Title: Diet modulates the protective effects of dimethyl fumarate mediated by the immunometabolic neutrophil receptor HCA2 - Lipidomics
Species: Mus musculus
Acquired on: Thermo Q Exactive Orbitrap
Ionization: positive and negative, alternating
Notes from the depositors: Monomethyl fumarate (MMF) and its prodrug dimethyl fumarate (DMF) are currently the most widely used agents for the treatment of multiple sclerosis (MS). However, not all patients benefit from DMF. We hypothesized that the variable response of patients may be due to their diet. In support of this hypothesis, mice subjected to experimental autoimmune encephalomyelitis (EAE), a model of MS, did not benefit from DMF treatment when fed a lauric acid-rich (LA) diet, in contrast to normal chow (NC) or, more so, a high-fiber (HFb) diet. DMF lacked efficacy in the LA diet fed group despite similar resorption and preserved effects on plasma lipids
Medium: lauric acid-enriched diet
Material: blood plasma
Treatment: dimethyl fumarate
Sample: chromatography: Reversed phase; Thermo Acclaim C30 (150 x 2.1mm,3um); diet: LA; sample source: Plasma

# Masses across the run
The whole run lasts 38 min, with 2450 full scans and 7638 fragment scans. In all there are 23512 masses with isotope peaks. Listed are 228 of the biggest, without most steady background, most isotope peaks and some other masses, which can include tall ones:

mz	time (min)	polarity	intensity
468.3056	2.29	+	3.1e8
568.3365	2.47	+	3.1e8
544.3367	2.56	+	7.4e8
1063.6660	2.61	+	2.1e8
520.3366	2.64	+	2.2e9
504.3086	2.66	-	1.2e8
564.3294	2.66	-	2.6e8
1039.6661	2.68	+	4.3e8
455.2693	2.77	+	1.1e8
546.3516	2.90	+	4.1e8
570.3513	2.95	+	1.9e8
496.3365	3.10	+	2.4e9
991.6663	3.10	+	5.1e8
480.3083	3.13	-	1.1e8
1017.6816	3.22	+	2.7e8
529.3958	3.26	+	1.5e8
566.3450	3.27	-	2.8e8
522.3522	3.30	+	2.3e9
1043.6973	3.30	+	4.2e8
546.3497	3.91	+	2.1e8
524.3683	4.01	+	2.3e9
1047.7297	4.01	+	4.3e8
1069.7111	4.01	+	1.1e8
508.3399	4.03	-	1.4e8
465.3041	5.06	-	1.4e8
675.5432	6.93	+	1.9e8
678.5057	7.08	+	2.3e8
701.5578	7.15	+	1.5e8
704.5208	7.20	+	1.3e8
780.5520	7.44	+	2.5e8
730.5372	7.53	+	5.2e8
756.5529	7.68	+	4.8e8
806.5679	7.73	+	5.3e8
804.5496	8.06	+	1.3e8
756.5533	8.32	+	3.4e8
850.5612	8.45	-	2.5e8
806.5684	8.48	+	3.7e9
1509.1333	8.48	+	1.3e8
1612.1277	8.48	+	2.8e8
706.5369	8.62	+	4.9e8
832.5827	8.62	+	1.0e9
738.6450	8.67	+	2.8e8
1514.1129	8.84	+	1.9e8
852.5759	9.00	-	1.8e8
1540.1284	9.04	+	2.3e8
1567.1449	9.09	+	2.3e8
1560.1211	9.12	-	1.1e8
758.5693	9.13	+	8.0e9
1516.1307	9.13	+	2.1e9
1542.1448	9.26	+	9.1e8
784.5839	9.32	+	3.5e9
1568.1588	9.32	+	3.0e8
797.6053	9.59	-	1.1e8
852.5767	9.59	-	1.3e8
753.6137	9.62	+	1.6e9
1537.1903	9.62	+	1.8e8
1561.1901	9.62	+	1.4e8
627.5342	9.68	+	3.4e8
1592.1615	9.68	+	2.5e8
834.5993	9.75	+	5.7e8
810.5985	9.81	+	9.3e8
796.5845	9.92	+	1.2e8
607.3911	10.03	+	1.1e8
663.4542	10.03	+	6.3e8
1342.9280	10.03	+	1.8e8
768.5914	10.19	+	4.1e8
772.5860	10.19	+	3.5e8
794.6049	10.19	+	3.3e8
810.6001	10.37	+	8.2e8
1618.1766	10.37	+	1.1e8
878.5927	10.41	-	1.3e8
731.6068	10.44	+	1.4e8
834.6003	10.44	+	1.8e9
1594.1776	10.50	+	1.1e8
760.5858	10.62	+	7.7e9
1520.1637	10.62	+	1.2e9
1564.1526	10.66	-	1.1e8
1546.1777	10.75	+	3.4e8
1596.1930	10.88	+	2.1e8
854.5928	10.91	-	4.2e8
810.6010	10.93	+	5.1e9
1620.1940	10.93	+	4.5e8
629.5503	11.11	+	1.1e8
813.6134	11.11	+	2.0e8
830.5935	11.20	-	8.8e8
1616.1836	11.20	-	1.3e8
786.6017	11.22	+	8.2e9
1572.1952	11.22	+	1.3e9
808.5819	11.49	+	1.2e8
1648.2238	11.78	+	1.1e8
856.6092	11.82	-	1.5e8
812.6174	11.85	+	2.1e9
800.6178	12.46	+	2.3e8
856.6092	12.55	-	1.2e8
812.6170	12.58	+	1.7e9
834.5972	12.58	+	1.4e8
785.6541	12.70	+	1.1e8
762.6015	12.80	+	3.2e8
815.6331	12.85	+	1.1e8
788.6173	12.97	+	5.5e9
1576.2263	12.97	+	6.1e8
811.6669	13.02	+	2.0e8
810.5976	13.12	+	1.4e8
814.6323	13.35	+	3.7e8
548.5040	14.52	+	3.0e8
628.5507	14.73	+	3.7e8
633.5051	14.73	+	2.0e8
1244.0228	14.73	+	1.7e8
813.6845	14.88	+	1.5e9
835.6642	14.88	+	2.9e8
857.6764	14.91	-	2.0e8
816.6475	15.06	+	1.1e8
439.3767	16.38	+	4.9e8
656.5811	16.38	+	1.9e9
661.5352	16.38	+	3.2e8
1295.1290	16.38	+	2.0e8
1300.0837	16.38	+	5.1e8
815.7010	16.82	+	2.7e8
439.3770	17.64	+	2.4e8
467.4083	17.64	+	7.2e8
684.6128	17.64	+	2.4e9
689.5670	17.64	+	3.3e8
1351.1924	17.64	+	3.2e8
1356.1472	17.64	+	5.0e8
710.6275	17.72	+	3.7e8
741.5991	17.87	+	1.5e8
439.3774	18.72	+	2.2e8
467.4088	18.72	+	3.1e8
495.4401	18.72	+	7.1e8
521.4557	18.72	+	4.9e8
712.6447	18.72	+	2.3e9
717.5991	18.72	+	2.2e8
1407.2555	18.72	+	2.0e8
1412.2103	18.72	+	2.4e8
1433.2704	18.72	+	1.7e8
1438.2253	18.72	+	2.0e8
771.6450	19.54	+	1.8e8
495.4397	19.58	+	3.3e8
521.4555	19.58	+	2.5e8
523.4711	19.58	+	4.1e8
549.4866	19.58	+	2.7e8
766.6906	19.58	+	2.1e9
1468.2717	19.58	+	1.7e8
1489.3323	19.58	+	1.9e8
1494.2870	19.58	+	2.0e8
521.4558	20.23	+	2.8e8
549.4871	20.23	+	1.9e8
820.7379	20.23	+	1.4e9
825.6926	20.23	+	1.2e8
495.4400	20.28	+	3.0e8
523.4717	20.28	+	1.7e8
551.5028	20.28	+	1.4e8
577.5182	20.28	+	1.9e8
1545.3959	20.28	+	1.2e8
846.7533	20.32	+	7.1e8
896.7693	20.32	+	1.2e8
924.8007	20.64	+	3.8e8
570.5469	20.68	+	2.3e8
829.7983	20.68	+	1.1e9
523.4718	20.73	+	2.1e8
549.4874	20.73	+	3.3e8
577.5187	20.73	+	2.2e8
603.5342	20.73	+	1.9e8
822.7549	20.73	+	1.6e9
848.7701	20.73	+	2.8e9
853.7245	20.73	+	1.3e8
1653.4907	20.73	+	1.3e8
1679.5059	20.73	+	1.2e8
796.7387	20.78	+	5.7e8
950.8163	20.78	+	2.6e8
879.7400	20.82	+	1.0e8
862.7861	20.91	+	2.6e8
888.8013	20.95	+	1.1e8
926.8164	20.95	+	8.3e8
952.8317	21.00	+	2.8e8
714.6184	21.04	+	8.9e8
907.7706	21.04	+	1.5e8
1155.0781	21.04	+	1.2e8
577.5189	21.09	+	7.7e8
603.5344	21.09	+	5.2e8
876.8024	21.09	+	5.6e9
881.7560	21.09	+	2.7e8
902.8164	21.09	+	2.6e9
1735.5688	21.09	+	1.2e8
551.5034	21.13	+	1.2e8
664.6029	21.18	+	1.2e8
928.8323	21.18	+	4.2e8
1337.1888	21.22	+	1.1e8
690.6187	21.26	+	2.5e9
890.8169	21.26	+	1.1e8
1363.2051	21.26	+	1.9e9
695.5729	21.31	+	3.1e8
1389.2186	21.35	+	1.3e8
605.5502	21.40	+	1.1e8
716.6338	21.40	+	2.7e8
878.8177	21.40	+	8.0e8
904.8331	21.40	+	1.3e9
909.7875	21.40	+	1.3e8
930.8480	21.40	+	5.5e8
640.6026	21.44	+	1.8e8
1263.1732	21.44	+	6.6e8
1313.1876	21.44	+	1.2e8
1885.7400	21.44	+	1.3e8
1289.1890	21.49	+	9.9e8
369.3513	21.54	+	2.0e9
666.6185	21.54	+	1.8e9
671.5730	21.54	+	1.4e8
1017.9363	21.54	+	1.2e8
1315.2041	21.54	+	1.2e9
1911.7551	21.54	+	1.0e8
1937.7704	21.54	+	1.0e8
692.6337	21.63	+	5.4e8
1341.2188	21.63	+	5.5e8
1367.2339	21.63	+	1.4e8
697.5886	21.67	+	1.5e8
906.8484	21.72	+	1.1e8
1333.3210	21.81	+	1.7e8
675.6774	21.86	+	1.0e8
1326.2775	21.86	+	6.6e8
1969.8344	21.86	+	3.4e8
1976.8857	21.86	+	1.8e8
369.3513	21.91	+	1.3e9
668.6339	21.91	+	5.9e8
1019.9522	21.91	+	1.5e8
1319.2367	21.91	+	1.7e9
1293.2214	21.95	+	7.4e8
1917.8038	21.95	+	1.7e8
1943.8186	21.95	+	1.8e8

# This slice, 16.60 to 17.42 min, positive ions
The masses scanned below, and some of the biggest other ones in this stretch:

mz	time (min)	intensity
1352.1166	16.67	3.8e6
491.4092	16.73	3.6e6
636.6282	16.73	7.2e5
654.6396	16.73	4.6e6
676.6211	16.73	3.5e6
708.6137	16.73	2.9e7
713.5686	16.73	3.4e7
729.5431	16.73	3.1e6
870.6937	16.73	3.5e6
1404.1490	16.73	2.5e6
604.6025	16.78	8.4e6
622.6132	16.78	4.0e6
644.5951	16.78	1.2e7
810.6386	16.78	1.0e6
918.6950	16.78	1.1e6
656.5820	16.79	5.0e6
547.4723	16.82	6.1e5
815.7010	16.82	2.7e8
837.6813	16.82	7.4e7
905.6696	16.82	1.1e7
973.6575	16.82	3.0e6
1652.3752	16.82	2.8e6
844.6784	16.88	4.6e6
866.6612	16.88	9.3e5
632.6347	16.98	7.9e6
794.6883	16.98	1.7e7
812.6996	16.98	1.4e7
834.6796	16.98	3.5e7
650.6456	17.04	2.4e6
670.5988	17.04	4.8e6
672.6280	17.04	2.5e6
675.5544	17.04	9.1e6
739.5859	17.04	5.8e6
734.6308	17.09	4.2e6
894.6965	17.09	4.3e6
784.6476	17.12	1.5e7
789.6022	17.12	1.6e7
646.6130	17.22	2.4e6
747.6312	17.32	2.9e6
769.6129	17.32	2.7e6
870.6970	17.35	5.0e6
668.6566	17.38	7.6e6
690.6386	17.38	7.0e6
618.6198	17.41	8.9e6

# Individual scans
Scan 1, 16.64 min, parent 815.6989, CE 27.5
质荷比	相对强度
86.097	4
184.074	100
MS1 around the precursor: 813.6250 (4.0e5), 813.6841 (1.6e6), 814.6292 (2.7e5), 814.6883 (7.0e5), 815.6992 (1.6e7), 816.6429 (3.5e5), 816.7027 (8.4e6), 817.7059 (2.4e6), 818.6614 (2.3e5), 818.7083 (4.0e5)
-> SM 42:1;O2, C47H95N2O6P, [M+H]+; sphingomyelin by its class-specific fragments.

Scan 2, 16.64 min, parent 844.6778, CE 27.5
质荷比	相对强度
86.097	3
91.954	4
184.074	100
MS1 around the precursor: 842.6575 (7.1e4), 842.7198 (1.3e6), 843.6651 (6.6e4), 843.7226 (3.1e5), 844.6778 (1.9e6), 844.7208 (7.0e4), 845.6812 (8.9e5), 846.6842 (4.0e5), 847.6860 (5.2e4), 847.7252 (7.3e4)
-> phosphatidylcholine; PC 40:1; C48H94NO8P; [M+H]+.

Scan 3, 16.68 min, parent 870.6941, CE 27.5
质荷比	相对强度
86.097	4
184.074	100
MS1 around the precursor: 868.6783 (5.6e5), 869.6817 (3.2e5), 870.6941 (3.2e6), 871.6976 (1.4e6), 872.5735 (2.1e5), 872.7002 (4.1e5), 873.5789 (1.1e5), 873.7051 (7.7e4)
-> Fragments are those of a phosphatidylcholine. Mass fits PC 42:2, C50H96NO8P, as [M+H]+.

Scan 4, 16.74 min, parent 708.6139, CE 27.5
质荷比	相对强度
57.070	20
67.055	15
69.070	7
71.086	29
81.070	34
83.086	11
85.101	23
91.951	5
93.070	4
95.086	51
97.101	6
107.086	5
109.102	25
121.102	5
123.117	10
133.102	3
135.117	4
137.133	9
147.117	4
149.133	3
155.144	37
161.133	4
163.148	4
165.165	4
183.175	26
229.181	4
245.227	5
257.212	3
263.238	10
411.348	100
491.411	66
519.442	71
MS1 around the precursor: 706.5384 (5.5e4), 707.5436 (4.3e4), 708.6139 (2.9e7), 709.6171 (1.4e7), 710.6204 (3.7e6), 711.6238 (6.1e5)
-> Level 3: TG 40:2 | C43H78O6 | [M+NH4]+.

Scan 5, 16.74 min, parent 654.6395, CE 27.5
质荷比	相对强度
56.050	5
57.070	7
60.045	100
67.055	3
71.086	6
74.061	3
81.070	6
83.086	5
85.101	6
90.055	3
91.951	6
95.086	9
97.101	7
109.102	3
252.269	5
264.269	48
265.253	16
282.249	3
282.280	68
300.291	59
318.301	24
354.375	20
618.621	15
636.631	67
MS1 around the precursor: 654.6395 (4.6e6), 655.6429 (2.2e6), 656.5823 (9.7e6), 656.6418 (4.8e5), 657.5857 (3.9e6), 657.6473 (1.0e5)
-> Ion C41H84NO4+, likely [M+H]+ of C41H83NO4; structure open. Likely class: Sphingolipids.

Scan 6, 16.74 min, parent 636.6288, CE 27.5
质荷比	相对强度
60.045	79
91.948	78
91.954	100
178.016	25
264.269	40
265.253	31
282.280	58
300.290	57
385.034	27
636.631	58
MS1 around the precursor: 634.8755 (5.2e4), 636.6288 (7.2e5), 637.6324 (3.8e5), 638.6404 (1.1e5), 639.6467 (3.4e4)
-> Appears at about the same time as scan 5, and together they fit one molecule, C41H83NO4, as [M+H]+ there and [M+H-H2O]+ here. Without that clue: Lipid: Cer 18:1;O2/23:0 (C41H81NO3, [M+H]+).

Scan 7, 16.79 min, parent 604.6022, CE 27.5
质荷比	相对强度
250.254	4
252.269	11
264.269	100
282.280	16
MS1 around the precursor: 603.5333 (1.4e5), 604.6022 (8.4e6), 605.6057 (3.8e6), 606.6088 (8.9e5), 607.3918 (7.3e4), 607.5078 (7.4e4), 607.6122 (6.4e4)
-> ceramide; Cer 18:1;O2/22:0; C40H79NO3; [M+H-H2O]+. Double-bond positions are not determined.

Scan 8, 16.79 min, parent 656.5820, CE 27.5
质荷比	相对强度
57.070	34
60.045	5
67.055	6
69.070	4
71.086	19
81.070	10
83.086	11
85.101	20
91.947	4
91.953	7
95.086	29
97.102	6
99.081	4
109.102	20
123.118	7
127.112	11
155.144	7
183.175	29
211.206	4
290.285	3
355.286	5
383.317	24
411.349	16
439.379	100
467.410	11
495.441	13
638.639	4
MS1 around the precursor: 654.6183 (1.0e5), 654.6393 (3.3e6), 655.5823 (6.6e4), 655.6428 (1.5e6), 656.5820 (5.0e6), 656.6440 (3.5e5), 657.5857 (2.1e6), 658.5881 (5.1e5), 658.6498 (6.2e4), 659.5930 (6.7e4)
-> triacylglycerol; TG 36:0; C39H74O6; [M+NH4]+.

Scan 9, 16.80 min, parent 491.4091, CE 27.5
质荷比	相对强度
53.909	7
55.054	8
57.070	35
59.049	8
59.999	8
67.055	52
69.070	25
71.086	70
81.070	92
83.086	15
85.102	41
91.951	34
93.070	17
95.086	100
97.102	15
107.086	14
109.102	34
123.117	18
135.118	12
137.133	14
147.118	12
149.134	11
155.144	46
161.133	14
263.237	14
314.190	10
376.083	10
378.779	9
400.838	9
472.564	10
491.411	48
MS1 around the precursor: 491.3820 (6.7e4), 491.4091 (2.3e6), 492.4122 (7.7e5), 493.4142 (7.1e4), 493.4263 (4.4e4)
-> Ion C31H55O4+, likely [M+H-H2O]+ of C31H56O5; structure open. Likely class: Glycerolipids.

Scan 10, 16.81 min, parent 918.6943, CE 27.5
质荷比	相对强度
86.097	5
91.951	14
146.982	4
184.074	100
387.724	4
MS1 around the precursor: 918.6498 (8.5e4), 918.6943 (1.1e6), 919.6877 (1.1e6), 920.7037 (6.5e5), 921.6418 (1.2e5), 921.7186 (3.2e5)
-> Ion C54H97NO8P+, likely [M+H]+ of C54H96NO8P; structure open. Likely class: Glycerophospholipids.

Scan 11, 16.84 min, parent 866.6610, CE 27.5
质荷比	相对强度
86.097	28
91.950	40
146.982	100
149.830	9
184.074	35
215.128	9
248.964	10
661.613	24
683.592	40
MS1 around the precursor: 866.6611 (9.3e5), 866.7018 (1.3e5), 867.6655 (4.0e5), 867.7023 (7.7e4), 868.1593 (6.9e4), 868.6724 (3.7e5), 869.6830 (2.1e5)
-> Comes out with scan 2, and together they fit one molecule, C48H94NO8P, as [M+H]+ there and [M+Na]+ here. Lipid PC 40:1 (C48H94NO8P, [M+Na]+); chains and positions are not fixed.

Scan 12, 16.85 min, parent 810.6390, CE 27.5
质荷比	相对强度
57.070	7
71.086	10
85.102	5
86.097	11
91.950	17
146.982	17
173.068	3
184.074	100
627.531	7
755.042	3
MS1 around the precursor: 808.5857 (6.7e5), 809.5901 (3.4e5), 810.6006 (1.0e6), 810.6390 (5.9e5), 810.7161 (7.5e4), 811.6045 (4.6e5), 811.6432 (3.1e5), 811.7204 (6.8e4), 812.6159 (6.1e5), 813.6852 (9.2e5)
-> The ion is C47H89NO7P+.

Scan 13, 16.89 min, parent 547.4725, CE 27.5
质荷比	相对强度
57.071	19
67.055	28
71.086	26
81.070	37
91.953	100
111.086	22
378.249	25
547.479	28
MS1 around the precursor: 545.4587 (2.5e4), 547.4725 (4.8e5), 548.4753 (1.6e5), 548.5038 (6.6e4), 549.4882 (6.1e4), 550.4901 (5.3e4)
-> Tentative composition C35H63O4+. Much of the strong signal is not assigned to this ion.

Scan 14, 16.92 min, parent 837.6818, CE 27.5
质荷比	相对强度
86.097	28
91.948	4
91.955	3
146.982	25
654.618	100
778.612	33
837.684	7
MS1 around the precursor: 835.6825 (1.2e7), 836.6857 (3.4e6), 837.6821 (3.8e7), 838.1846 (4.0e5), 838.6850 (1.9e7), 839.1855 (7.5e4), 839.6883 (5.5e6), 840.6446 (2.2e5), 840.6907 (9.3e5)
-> This mass peaks at the same time as that of scan 1, and the two masses fit one molecule, C47H95N2O6P, as [M+H]+ there and [M+Na]+ here. Precursor loses C3H9N to 778.612. Likely the lipid SM 42:1;O2 (C47H95N2O6P, [M+Na]+).

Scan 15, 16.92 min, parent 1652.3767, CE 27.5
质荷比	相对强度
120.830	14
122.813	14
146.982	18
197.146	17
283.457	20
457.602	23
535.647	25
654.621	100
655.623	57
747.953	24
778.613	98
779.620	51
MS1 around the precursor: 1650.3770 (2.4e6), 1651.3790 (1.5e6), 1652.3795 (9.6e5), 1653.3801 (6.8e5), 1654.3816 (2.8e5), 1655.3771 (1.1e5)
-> The ion is C94H190N4NaO12P2+. Another ion of the same compound would help confirm this. Much of the strong signal is not assigned to this ion.

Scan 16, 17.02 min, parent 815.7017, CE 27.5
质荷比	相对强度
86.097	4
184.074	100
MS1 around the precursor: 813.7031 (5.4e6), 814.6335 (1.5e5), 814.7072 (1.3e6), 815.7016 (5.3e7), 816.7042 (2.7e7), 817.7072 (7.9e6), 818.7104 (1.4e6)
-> Lipid SM 42:1;O2 (C47H95N2O6P, [M+H]+); chains and positions are not fixed.

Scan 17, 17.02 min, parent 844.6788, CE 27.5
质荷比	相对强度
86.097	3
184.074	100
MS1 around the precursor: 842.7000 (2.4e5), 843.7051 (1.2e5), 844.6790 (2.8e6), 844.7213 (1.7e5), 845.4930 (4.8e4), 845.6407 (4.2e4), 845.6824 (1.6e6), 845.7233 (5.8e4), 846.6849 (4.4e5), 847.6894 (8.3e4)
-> Ion C48H95NO8P+, likely [M+H]+ of C48H94NO8P; structure open. Likely class: Glycerophospholipids.

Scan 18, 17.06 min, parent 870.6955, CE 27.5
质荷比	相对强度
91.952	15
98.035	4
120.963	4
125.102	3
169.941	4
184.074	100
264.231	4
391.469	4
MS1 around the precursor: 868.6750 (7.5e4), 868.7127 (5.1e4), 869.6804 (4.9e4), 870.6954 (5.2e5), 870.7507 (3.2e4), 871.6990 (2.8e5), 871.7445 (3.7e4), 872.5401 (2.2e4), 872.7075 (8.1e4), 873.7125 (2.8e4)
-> Level 3: PC 42:2 | C50H96NO8P | [M+H]+.

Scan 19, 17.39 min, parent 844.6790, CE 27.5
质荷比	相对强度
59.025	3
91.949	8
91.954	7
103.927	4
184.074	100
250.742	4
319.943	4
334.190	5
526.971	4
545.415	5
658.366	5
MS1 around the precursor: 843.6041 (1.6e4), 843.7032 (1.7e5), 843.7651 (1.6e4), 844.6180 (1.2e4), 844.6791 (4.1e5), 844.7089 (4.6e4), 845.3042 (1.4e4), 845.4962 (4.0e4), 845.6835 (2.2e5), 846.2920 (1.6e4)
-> phosphatidylcholine; PC 40:1; C48H94NO8P; [M+H]+. Sum composition; the individual chains are not resolved.

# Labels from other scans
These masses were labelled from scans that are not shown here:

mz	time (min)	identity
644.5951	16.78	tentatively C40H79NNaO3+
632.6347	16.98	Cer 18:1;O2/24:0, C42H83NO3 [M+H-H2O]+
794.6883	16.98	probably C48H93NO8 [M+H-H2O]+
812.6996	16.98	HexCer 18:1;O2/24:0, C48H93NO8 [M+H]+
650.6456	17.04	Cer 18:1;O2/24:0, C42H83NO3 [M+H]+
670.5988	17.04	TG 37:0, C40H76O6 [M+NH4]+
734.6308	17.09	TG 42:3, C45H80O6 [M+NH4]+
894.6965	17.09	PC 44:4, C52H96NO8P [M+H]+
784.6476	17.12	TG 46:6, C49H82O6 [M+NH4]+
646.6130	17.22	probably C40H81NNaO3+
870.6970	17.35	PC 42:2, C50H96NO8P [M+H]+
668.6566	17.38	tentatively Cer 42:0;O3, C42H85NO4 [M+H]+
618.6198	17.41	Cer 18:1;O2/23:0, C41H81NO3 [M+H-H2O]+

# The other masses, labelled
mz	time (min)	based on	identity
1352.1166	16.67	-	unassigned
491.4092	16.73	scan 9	probably C31H56O5 [M+H-H2O]+
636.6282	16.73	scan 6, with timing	Cer 18:1;O2/23:0, C41H81NO3 [M+H]+, though it may just be [M+H-H2O]+ of the molecule that gives 654.6396 (C41H83NO4)
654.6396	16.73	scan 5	probably C41H83NO4 [M+H]+
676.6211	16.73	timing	probably [M+Na]+ of the molecule that gives 654.6396 (C41H83NO4)
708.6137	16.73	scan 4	TG 40:2, C43H78O6 [M+NH4]+
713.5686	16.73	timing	probably [M+Na]+ of the molecule that gives 708.6137 (TG 40:2)
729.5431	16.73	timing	probably [M+K]+ of the molecule that gives 708.6137 (TG 40:2)
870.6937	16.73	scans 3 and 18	PC 42:2, C50H96NO8P [M+H]+
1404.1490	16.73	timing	probably [2M+Na]+ of the molecule that gives 708.6137 (TG 40:2)
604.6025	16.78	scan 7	Cer 18:1;O2/22:0, C40H79NO3 [M+H-H2O]+
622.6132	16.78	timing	probably [M+H]+ of the molecule that gives 604.6025 (Cer 18:1;O2/22:0)
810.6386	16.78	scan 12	C47H89NO7P+
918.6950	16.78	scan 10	probably C54H96NO8P [M+H]+
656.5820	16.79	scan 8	TG 36:0, C39H74O6 [M+NH4]+
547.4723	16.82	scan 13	tentatively C35H63O4+ (the spectrum may be mixed)
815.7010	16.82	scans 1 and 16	SM 42:1;O2, C47H95N2O6P [M+H]+
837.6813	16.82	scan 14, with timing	probably [M+Na]+ of the molecule that gives 815.7010 (SM 42:1;O2)
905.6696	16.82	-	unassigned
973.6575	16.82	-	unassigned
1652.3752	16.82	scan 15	probably C94H190N4NaO12P2+ (the spectrum may be mixed)
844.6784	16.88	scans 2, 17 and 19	PC 40:1, C48H94NO8P [M+H]+
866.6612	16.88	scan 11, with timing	probably [M+Na]+ of the molecule that gives 844.6784 (PC 40:1)
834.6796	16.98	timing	probably [M+Na]+ of the molecule that gives 812.6996 (HexCer 18:1;O2/24:0)
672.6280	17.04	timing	probably [M+Na]+ of the molecule that gives 650.6456 (Cer 18:1;O2/24:0)
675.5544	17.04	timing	probably [M+Na]+ of the molecule that gives 670.5988 (TG 37:0)
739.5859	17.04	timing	probably [M+Na]+ of the molecule that gives 734.6308 (TG 42:3)
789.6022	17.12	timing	probably [M+Na]+ of the molecule that gives 784.6476 (TG 46:6)
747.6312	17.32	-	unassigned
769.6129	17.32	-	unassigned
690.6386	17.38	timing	probably [M+Na]+ of the molecule that gives 668.6566 (tentatively Cer 42:0;O3)

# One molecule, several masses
- At 16.73 min, 4 masses probably come from one molecule, TG 40:2 (C43H78O6): 708.6137 [M+NH4]+, 713.5686 [M+Na]+, 729.5431 [M+K]+ and 1404.1490 [2M+Na]+.
- At 16.73 min, 2 masses probably come from one molecule, C41H83NO4: 654.6396 [M+H]+ and 676.6211 [M+Na]+.
- At 16.78 min, 2 masses probably come from one molecule, Cer 18:1;O2/22:0 (C40H79NO3): 604.6025 [M+H-H2O]+ and 622.6132 [M+H]+.
- At 16.82 min, 2 masses probably come from one molecule, SM 42:1;O2 (C47H95N2O6P): 815.7010 [M+H]+ and 837.6813 [M+Na]+.
- At 16.88 min, 2 masses probably come from one molecule, PC 40:1 (C48H94NO8P): 844.6784 [M+H]+ and 866.6612 [M+Na]+.
- At 16.98 min, 2 masses probably come from one molecule, HexCer 18:1;O2/24:0 (C48H93NO8): 812.6996 [M+H]+ and 834.6796 [M+Na]+.
- At 17.04 min, 2 masses probably come from one molecule, TG 37:0 (C40H76O6): 670.5988 [M+NH4]+ and 675.5544 [M+Na]+.
- At 17.04 min, 2 masses probably come from one molecule, Cer 18:1;O2/24:0 (C42H83NO3): 650.6456 [M+H]+ and 672.6280 [M+Na]+.
- At 17.09 min, 2 masses probably come from one molecule, TG 42:3 (C45H80O6): 734.6308 [M+NH4]+ and 739.5859 [M+Na]+.
- At 17.12 min, 2 masses probably come from one molecule, TG 46:6 (C49H82O6): 784.6476 [M+NH4]+ and 789.6022 [M+Na]+.
- At 17.38 min, 2 masses probably come from one molecule, tentatively Cer 42:0;O3 (C42H85NO4): 668.6566 [M+H]+ and 690.6386 [M+Na]+.